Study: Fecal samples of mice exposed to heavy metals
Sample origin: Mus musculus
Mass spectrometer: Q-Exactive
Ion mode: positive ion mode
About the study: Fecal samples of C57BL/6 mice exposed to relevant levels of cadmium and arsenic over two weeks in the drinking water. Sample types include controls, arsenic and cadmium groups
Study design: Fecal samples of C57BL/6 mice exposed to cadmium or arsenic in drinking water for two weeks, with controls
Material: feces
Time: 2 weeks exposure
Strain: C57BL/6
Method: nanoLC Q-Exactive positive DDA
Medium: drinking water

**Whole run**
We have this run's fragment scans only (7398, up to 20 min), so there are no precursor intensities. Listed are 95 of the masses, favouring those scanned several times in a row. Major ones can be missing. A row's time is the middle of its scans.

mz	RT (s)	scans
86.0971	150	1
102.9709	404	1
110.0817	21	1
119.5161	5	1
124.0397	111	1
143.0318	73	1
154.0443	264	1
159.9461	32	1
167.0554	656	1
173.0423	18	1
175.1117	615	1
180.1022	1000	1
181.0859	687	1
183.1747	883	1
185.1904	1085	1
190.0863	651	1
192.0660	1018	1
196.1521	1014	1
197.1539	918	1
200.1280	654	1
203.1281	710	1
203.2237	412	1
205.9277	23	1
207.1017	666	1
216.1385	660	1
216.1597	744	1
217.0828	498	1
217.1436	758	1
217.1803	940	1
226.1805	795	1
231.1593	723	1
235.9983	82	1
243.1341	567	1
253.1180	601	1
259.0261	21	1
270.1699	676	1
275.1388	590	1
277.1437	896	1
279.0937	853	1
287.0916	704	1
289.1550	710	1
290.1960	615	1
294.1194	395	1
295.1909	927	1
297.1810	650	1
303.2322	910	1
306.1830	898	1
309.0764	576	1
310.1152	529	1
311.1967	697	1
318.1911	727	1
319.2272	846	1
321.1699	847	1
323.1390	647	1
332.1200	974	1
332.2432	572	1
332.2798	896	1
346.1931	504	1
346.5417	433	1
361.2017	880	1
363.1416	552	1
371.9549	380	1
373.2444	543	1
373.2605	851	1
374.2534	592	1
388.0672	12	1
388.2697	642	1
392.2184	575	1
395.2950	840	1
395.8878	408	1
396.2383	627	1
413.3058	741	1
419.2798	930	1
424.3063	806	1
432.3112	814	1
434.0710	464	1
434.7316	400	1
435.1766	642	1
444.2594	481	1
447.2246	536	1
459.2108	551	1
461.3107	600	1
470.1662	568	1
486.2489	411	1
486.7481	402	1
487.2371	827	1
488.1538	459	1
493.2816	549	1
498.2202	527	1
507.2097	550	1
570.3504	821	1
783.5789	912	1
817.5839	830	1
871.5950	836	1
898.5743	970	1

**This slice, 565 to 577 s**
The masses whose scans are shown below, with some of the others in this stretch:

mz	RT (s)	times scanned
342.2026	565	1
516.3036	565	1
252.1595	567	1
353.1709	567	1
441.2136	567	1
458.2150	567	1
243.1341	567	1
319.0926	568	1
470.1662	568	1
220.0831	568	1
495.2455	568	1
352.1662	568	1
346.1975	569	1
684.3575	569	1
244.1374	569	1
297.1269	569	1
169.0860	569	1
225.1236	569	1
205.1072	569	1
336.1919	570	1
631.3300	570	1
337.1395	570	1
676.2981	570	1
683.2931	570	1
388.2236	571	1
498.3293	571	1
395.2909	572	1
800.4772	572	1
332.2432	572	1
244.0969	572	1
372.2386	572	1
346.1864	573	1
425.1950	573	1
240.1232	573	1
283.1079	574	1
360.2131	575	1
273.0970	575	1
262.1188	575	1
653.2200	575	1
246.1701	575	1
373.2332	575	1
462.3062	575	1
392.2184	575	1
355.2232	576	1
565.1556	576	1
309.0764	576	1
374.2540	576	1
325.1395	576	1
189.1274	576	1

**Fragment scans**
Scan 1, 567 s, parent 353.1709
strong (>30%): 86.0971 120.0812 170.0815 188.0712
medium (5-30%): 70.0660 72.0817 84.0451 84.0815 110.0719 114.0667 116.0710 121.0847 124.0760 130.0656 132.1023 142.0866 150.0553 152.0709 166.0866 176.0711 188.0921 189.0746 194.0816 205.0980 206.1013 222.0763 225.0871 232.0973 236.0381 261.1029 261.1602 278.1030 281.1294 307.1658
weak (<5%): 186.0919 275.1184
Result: Ion C17H25N2O6+, likely [M+H]+ of C17H24N2O6; structure open. (p = 0.93). Class: Carboxylic acids and derivatives.
Fragment ions: 70.0660 C4H8N+ | 72.0817 C4H10N+ | 84.0451 C4H6NO+ | 84.0815 C5H10N+ | 86.0971 C5H12N+ | 116.0710 C5H10NO2+ | 120.0812 C8H10N+ | 124.0760 C7H10NO+ | 130.0656 C9H8N+ | 132.1023 C6H14NO2+ | 142.0866 C7H12NO2+ | 150.0553 C8H8NO2+ | 152.0709 C8H10NO2+ | 166.0866 C9H12NO2+ | 170.0815 C8H12NO3+ | 176.0711 C10H10NO2+ | 186.0919 C12H12NO+ | 188.0712 C11H10NO2+ | 188.0921 C8H14NO4+ | 194.0816 C10H12NO3+ | 205.0980 C11H13N2O2+ | 222.0763 C11H12NO4+ | 225.0871 C10H13N2O4+ | 232.0973 C13H14NO3+ | 261.1602 C15H21N2O2+ loss of C2H4O4 | 278.1030 C14H16NO5+ loss of C3H9NO | 281.1294 C17H17N2O2+ | 307.1658 C16H23N2O4+ loss of CH2O2
Possible structures for C17H24N2O6 [M+H]+ (probability): CC(O)CNC(CCC(=O)NC(Cc1ccccc1)C(=O)O)C(=O)O (in silico) (0.13) | CC(CO)NC(CCC(=O)NC(Cc1ccccc1)C(=O)O)C(=O)O (in silico) (0.03) | none of these (0.84)

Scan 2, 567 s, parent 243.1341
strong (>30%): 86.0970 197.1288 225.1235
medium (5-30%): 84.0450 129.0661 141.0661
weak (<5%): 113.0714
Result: The ion is C11H19N2O4+. (p = 1.00). Class: Carboxylic acids and derivatives.
Fragment ions: 84.0450 C4H6NO+ | 86.0970 C5H12N+ | 129.0661 C5H9N2O2+ | 141.0661 C6H9N2O2+ | 197.1288 C10H17N2O2+ loss of CH2O2 | 225.1235 C11H17N2O3+ loss of H2O

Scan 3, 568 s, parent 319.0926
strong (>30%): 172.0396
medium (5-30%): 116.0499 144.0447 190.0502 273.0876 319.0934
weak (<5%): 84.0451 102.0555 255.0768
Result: Ion C15H15N2O6+, likely [M+H]+ of C15H14N2O6; structure open. (p = 1.00). Class: Carboxylic acids and derivatives.
Fragment ions: 116.0499 C8H6N+ | 144.0447 C9H6NO+ | 172.0396 C10H6NO2+ | 190.0502 C10H8NO3+ | 273.0876 C14H13N2O4+ loss of CH2O2 | 319.0934 C15H15N2O6+ precursor
Possible structures for C15H14N2O6 [M+H]+ (probability): N#CC(=Cc1ccc(O)cc1)C(=O)NC(CCC(=O)O)C(=O)O (in silico) (0.12) | O=C(O)CCC(NC(=O)c1cc(=O)[nH]c2ccccc12)C(=O)O (in silico) (0.07) | none of these (0.81)

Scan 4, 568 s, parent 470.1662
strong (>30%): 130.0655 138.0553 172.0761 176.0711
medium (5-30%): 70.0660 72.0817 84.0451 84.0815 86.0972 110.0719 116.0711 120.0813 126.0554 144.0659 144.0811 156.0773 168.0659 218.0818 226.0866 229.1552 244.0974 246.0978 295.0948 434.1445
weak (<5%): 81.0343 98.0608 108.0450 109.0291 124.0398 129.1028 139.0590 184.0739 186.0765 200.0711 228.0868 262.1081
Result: The ion is C21H28NO11+. (p = 1.00).
Fragment ions: 70.0660 C4H8N+ | 72.0817 C4H10N+ | 84.0451 C4H6NO+ | 84.0815 C5H10N+ | 86.0972 C5H12N+ | 109.0291 C6H5O2+ | 116.0711 C5H10NO2+ | 120.0813 C8H10N+ | 126.0554 C6H8NO2+ | 130.0655 C9H8N+ | 138.0553 C7H8NO2+ | 144.0659 C6H10NO3+ | 144.0811 C10H10N+ | 168.0659 C8H10NO3+ | 172.0761 C11H10NO+ | 176.0711 C10H10NO2+ | 186.0765 C8H12NO4+ | 218.0818 C12H12NO3+ | 226.0866 C14H12NO2+ | 244.0974 C14H14NO3+ | 246.0978 C10H16NO6+ | 434.1445 C21H24NO9+ loss of 2 H2O

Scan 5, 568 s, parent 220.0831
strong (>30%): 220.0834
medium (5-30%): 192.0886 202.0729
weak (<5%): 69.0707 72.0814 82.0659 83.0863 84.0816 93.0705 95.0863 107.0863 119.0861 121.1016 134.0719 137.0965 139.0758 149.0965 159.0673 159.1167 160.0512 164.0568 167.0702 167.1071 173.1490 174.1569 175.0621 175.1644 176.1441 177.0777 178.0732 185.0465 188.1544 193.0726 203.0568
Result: Ion C9H10N5O2+, likely [M+H]+ of C9H9N5O2; structure open. (p = 0.96). Class: Pteridines and derivatives.
Fragment ions: 82.0659 C5H8N+ | 159.0673 C8H7N4+ loss of CH3NO2 | 160.0512 C8H6N3O+ loss of CH4N2O | 164.0568 C6H6N5O+ loss of C3H4O | 175.0621 C8H7N4O+ loss of CH3NO | 177.0777 C8H9N4O+ loss of HNCO | 178.0732 C7H8N5O+ loss of C2H2O | 185.0465 C9H5N4O+ loss of H2O + NH3 | 192.0886 C8H10N5O+ loss of CO | 193.0726 C8H9N4O2+ loss of HCN | 202.0729 C9H8N5O+ loss of H2O | 203.0568 C9H7N4O2+ loss of NH3 | 220.0834 C9H10N5O2+ precursor
Possible structures for C9H9N5O2 [M+H]+ (probability): 2-amino-6-propanoyl-3H-pteridin-4-one, CCC(=O)c1cnc2nc(N)[nH]c(=O)c2n1 (0.31) | 2-amino-7-propanoyl-3H-pteridin-4-one, CCC(=O)c1cnc2c(=O)[nH]c(N)nc2n1 (0.04) | Nc1nc2n[nH]c(CC#CCO)c2c(=O)[nH]1 (0.04) | 2-amino-6-[(E)-prop-1-enyl]-3,8-dihydropteridine-4,7-dione, CC=Cc1nc2c(=O)[nH]c(N)nc2[nH]c1=O (0.04) | none of these (0.57)

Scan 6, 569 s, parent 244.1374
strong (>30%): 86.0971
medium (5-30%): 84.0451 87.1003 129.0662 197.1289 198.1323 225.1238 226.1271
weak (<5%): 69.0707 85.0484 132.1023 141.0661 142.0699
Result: Ion C11H19N2O4+, likely [M+H]+ of C11H18N2O4; structure open. The selected precursor is its M+1 isotope peak. (p = 0.78)

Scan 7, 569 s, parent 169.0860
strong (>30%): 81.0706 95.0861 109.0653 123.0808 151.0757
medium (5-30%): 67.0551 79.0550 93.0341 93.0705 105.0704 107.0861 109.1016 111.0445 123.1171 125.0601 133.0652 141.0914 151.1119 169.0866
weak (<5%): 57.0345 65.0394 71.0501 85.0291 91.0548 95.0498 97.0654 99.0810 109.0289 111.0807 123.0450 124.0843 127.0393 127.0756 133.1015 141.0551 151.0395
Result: The ion is C9H13O3+. (p = 1.00).
Fragment ions: 65.0394 C5H5+ | 67.0551 C5H7+ | 79.0550 C6H7+ loss of C3H6O3 | 81.0706 C6H9+ loss of C3H4O3 | 93.0341 C6H5O+ loss of C3H8O2 | 93.0705 C7H9+ loss of C2H4O3 | 95.0498 C6H7O+ loss of C3H6O2 | 95.0861 C7H11+ loss of C2H2O3 | 99.0810 C6H11O+ loss of C3H2O2 | 105.0704 C8H9+ loss of CH2O2 + H2O | 107.0861 C8H11+ loss of CH2O3 | 109.0653 C7H9O+ loss of C2H4O2 | 111.0445 C6H7O2+ loss of C3H6O | 123.0808 C8H11O+ loss of CH2O2 | 125.0601 C7H9O2+ loss of C2H4O | 127.0756 C7H11O2+ loss of C2H2O | 133.0652 C9H9O+ loss of 2 H2O | 141.0914 C8H13O2+ loss of CO | 151.0757 C9H11O2+ loss of H2O | 169.0866 C9H13O3+ precursor
Possible structures for C9H12O3 [M+H]+ (probability): 3-methyl-2-(3-oxobutyl)-2H-furan-5-one, CC(=O)CCC1OC(=O)C=C1C (0.09) | Epoxyoxophorone, CC1(C)CC(=O)C2OC2(C)C1=O (0.04) | 2-(3-oxobutyl)cyclopentane-1,3-dione, CC(=O)CCC1C(=O)CCC1=O (0.03) | CC(=O)CCC1=C(C)COC1=O (in silico) (0.03) | none of these (0.81)

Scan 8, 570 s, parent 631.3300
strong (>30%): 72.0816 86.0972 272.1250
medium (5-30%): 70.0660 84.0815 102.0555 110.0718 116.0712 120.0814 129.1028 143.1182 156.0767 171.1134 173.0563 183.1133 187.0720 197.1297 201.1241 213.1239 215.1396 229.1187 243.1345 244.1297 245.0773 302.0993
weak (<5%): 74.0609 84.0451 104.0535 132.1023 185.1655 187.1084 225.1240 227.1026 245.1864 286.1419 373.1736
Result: Ion C27H47N6O11+, likely [M+H]+ of C27H46N6O11; structure open. This scan alone may not settle the call. (p = 0.86).
Fragment ions: 70.0660 C4H8N+ | 72.0816 C4H10N+ | 74.0609 C3H8NO+ | 84.0451 C4H6NO+ | 84.0815 C5H10N+ | 86.0972 C5H12N+ | 102.0555 C4H8NO2+ | 110.0718 C5H8N3+ | 116.0712 C5H10NO2+ | 120.0814 C8H10N+ | 129.1028 C6H13N2O+ | 132.1023 C6H14NO2+ | 143.1182 C7H15N2O+ | 156.0767 C6H10N3O2+ | 171.1134 C8H15N2O2+ | 173.0563 C6H9N2O4+ | 183.1133 C9H15N2O2+ | 185.1655 C10H21N2O+ | 187.0720 C7H11N2O4+ | 197.1297 C10H17N2O2+ | 201.1241 C9H17N2O3+ | 213.1239 C10H17N2O3+ | 215.1396 C10H19N2O3+ | 225.1240 C11H17N2O3+ | 229.1187 C10H17N2O4+ | 243.1345 C11H19N2O4+ | 244.1297 C10H18N3O4+ | 245.0773 C9H13N2O6+ | 245.1864 C12H25N2O3+ | 272.1250 C11H18N3O5+ | 286.1419 C12H20N3O5+

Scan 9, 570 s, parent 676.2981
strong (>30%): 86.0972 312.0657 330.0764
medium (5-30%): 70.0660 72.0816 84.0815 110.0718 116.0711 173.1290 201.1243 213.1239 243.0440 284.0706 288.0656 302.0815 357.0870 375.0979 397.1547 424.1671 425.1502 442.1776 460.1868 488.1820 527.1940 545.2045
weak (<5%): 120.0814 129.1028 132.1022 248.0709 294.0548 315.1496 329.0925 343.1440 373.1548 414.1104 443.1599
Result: Low-mass fragments fit 116.0711 C5H10NO2+, 110.0718 C5H8N3+, 86.0972 C5H12N+, 84.0815 C5H10N+, 72.0816 C4H10N+, 70.0660 C4H8N+.

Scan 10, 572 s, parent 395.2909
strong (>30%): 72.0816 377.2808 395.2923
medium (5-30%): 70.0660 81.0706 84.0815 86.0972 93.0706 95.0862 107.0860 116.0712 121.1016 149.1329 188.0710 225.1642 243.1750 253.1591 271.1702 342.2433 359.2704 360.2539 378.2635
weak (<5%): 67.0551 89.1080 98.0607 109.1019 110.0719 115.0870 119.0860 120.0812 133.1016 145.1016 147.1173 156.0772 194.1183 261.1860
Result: Ion C22H39N2O4+, likely [M+H]+ of C22H38N2O4; structure open. (p = 0.92).
Fragment ions: 70.0660 C4H8N+ | 72.0816 C4H10N+ | 81.0706 C6H9+ | 84.0815 C5H10N+ | 86.0972 C5H12N+ | 93.0706 C7H9+ | 95.0862 C7H11+ | 107.0860 C8H11+ | 116.0712 C5H10NO2+ | 120.0812 C8H10N+ | 121.1016 C9H13+ | 147.1173 C11H15+ | 149.1329 C11H17+ | 188.0710 C11H10NO2+ | 261.1860 C17H25O2+ | 342.2433 C22H32NO2+ loss of 2 H2O + NH3 | 359.2704 C22H35N2O2+ loss of 2 H2O | 360.2539 C22H34NO3+ loss of H2O + NH3 | 377.2808 C22H37N2O3+ loss of H2O | 395.2923 C22H39N2O4+ precursor

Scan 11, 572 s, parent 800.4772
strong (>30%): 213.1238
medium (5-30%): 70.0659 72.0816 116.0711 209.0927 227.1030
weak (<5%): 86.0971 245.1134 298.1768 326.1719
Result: Low-mass fragments fit 116.0711 C5H10NO2+, 72.0816 C4H10N+, 70.0659 C4H8N+.

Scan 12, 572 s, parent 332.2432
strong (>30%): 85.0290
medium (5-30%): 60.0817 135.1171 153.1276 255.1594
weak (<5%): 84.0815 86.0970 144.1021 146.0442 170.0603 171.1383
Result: Fragments are those of a acylcarnitine. Mass fits CAR 10:0;O, C17H33NO5, as [M+H]+.
Fragment ions: 60.0817 C3H10N+ | 85.0290 C4H5O2+ | 135.1171 C10H15+ | 153.1276 C10H17O+ | 255.1594 C14H23O4+

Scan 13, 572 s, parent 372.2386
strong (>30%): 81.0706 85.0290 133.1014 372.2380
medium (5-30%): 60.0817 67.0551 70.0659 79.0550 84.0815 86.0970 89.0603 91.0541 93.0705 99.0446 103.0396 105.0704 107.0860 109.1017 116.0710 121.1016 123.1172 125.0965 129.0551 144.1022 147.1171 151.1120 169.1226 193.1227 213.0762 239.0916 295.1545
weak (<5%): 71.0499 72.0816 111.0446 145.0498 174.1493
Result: Lipid: CAR 12:2;O2 (C19H33NO6, [M+H]+).
Fragment ions: 60.0817 C3H10N+ | 67.0551 C5H7+ | 70.0659 C4H8N+ | 71.0499 C4H7O+ | 72.0816 C4H10N+ | 79.0550 C6H7+ | 81.0706 C6H9+ | 84.0815 C5H10N+ | 85.0290 C4H5O2+ | 86.0970 C5H12N+ | 89.0603 C4H9O2+ | 91.0541 C7H7+ | 93.0705 C7H9+ | 99.0446 C5H7O2+ | 103.0396 C4H7O3+ | 105.0704 C8H9+ | 107.0860 C8H11+ | 109.1017 C8H13+ | 111.0446 C6H7O2+ | 116.0710 C5H10NO2+ | 121.1016 C9H13+ | 123.1172 C9H15+ | 125.0965 C8H13O+ | 129.0551 C6H9O3+ | 133.1014 C10H13+ | 144.1022 C7H14NO2+ | 145.0498 C6H9O4+ | 147.1171 C11H15+ | 151.1120 C10H15O+ | 169.1226 C10H17O2+ | 174.1493 C9H20NO2+ | 193.1227 C12H17O2+ | 213.0762 C10H13O5+ | 295.1545 C16H23O5+ | 372.2380 C19H34NO6+ precursor

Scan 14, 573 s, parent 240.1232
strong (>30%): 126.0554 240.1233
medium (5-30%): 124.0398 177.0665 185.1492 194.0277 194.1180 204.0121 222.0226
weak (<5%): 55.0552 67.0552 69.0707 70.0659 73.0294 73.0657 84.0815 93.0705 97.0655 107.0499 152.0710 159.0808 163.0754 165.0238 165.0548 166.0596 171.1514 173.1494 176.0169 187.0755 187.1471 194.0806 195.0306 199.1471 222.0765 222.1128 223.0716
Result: Ion C12H18NO4+, likely [M+H]+ of C12H17NO4; structure open. (p = 0.87).
Fragment ions: 69.0707 C5H9+ | 73.0294 C3H5O2+ | 73.0657 C4H9O+ | 84.0815 C5H10N+ | 124.0398 C6H6NO2+ | 126.0554 C6H8NO2+ | 165.0548 C9H9O3+ loss of C3H9NO | 194.1180 C11H16NO2+ loss of CH2O2 | 222.1128 C12H16NO3+ loss of H2O | 240.1233 C12H18NO4+ precursor

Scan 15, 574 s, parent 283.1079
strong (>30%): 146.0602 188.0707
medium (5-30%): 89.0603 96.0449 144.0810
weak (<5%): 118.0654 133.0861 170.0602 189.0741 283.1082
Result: The ion is C16H15N2O3+. (p = 0.94).
Fragment ions: 96.0449 C5H6NO+ | 144.0810 C10H10N+ | 146.0602 C9H8NO+ | 188.0707 C11H10NO2+ loss of C5H5NO | 283.1082 C16H15N2O3+ precursor
Possible structures for C16H15N2O3 [M]+ (probability): O=C(O)C(Cc1c[nH]c2ccccc12)[n+]1cccc(O)c1 (in silico) (0.23) | none of these (0.77)

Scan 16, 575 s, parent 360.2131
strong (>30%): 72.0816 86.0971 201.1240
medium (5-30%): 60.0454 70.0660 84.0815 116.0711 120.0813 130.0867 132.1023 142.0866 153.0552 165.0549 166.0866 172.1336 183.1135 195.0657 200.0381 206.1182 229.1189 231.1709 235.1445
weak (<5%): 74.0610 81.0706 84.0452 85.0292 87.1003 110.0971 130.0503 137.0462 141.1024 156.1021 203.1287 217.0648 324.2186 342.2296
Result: Ion C16H30N3O6+, likely [M+H]+ of C16H29N3O6; structure open. (p = 0.93).
Fragment ions: 60.0454 C2H6NO+ | 70.0660 C4H8N+ | 72.0816 C4H10N+ | 74.0610 C3H8NO+ | 81.0706 C6H9+ | 84.0452 C4H6NO+ | 84.0815 C5H10N+ | 85.0292 C4H5O2+ | 86.0971 C5H12N+ | 110.0971 C7H12N+ | 116.0711 C5H10NO2+ | 120.0813 C8H10N+ | 130.0503 C5H8NO3+ | 130.0867 C6H12NO2+ | 132.1023 C6H14NO2+ | 141.1024 C7H13N2O+ | 142.0866 C7H12NO2+ | 153.0552 C8H9O3+ | 156.1021 C8H14NO2+ | 165.0549 C9H9O3+ | 166.0866 C9H12NO2+ | 172.1336 C9H18NO2+ | 183.1135 C9H15N2O2+ | 195.0657 C10H11O4+ | 201.1240 C9H17N2O3+ | 229.1189 C10H17N2O4+ | 231.1709 C11H23N2O3+ | 235.1445 C13H19N2O2+

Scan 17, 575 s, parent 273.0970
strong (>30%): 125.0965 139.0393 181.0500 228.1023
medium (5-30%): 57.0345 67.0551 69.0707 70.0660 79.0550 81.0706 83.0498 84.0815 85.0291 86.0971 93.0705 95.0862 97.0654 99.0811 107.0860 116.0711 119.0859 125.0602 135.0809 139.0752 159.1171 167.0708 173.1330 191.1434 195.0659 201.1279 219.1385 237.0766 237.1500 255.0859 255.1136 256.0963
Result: Precursor loses 2 H2O to 237.0766, C6H8O6 to 97.0654. Low-mass fragments fit 125.0602 C7H9O2+, 116.0711 C5H10NO2+, 107.0860 C8H11+, 99.0811 C6H11O+, 97.0654 C6H9O+, 95.0862 C7H11+, 93.0705 C7H9+, 86.0971 C5H12N+, 85.0291 C4H5O2+, 84.0815 C5H10N+, 83.0498 C5H7O+, 81.0706 C6H9+, 79.0550 C6H7+, 70.0660 C4H8N+, 69.0707 C5H9+, 67.0551 C5H7+, 57.0345 C3H5O+.

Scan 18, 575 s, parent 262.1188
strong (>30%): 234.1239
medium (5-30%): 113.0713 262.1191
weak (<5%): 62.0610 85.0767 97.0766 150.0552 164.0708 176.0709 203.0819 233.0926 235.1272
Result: Ion C13H16N3O3+, likely [M+H]+ of C13H15N3O3; structure open. (p = 0.97). Class: Azolidines.
Fragment ions: 113.0713 C5H9N2O+ | 233.0926 C12H13N2O3+ loss of CH3N | 234.1239 C12H16N3O2+ loss of CO | 262.1191 C13H16N3O3+ precursor

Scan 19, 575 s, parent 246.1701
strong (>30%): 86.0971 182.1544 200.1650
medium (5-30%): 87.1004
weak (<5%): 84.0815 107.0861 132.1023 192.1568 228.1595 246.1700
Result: The ion is C12H24NO4+. (p = 1.00). Class: Carboxylic acids and derivatives.
Fragment ions: 86.0971 C5H12N+ | 132.1023 C6H14NO2+ | 182.1544 C11H20NO+ loss of CH2O2 + H2O | 200.1650 C11H22NO2+ loss of CH2O2 | 246.1700 C12H24NO4+ precursor

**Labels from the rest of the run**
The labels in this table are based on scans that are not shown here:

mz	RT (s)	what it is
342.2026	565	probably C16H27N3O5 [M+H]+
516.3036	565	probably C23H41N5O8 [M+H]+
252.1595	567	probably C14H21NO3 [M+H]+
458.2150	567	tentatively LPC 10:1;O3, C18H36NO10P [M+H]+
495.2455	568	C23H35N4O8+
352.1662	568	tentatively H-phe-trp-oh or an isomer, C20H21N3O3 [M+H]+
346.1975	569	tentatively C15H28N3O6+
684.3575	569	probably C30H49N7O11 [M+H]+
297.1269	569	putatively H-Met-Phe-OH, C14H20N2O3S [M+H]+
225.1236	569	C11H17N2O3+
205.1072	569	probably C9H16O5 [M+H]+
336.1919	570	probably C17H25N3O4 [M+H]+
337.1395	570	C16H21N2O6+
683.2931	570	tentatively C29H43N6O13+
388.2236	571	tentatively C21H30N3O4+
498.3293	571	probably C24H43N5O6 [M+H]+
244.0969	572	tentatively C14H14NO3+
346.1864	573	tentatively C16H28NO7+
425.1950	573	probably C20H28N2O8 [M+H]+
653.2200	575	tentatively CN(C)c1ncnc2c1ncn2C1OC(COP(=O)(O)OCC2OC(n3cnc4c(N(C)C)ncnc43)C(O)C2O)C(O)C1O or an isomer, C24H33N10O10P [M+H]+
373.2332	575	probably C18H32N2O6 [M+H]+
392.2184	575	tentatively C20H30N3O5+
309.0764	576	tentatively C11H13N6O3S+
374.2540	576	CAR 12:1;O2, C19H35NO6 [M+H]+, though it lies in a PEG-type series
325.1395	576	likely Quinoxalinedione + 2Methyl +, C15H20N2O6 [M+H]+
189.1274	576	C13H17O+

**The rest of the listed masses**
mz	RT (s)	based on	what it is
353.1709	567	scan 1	probably C17H24N2O6 [M+H]+
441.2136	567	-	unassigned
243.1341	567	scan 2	C11H19N2O4+
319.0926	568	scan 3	probably C15H14N2O6 [M+H]+
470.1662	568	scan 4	C21H28NO11+
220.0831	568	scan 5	probably C9H9N5O2 [M+H]+
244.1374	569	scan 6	perhaps an isotope peak of C11H19N2O4+
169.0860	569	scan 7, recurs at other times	C9H13O3+ (perhaps background, or a peak's tail)
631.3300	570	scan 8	probably C27H46N6O11 [M+H]+
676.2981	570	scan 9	unassigned
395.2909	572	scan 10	probably C22H38N2O4 [M+H]+
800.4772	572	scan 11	unassigned
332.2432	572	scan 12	CAR 10:0;O, C17H33NO5 [M+H]+
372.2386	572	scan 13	CAR 12:2;O2, C19H33NO6 [M+H]+
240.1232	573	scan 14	probably C12H17NO4 [M+H]+
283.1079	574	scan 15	C16H15N2O3+
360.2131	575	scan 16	probably C16H29N3O6 [M+H]+
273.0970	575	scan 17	unassigned
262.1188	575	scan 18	probably C13H15N3O3 [M+H]+
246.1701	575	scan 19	C12H24NO4+
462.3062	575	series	likely an ethoxylated polymer, in a series with steps of C2H4O
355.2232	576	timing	probably [M+H-H2O]+ of the molecule that gives 373.2332 (C18H32N2O6)
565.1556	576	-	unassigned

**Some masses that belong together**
- At 575 s, 2 masses probably come from one molecule, C18H32N2O6: 373.2332 [M+H]+ and 355.2232 [M+H-H2O]+.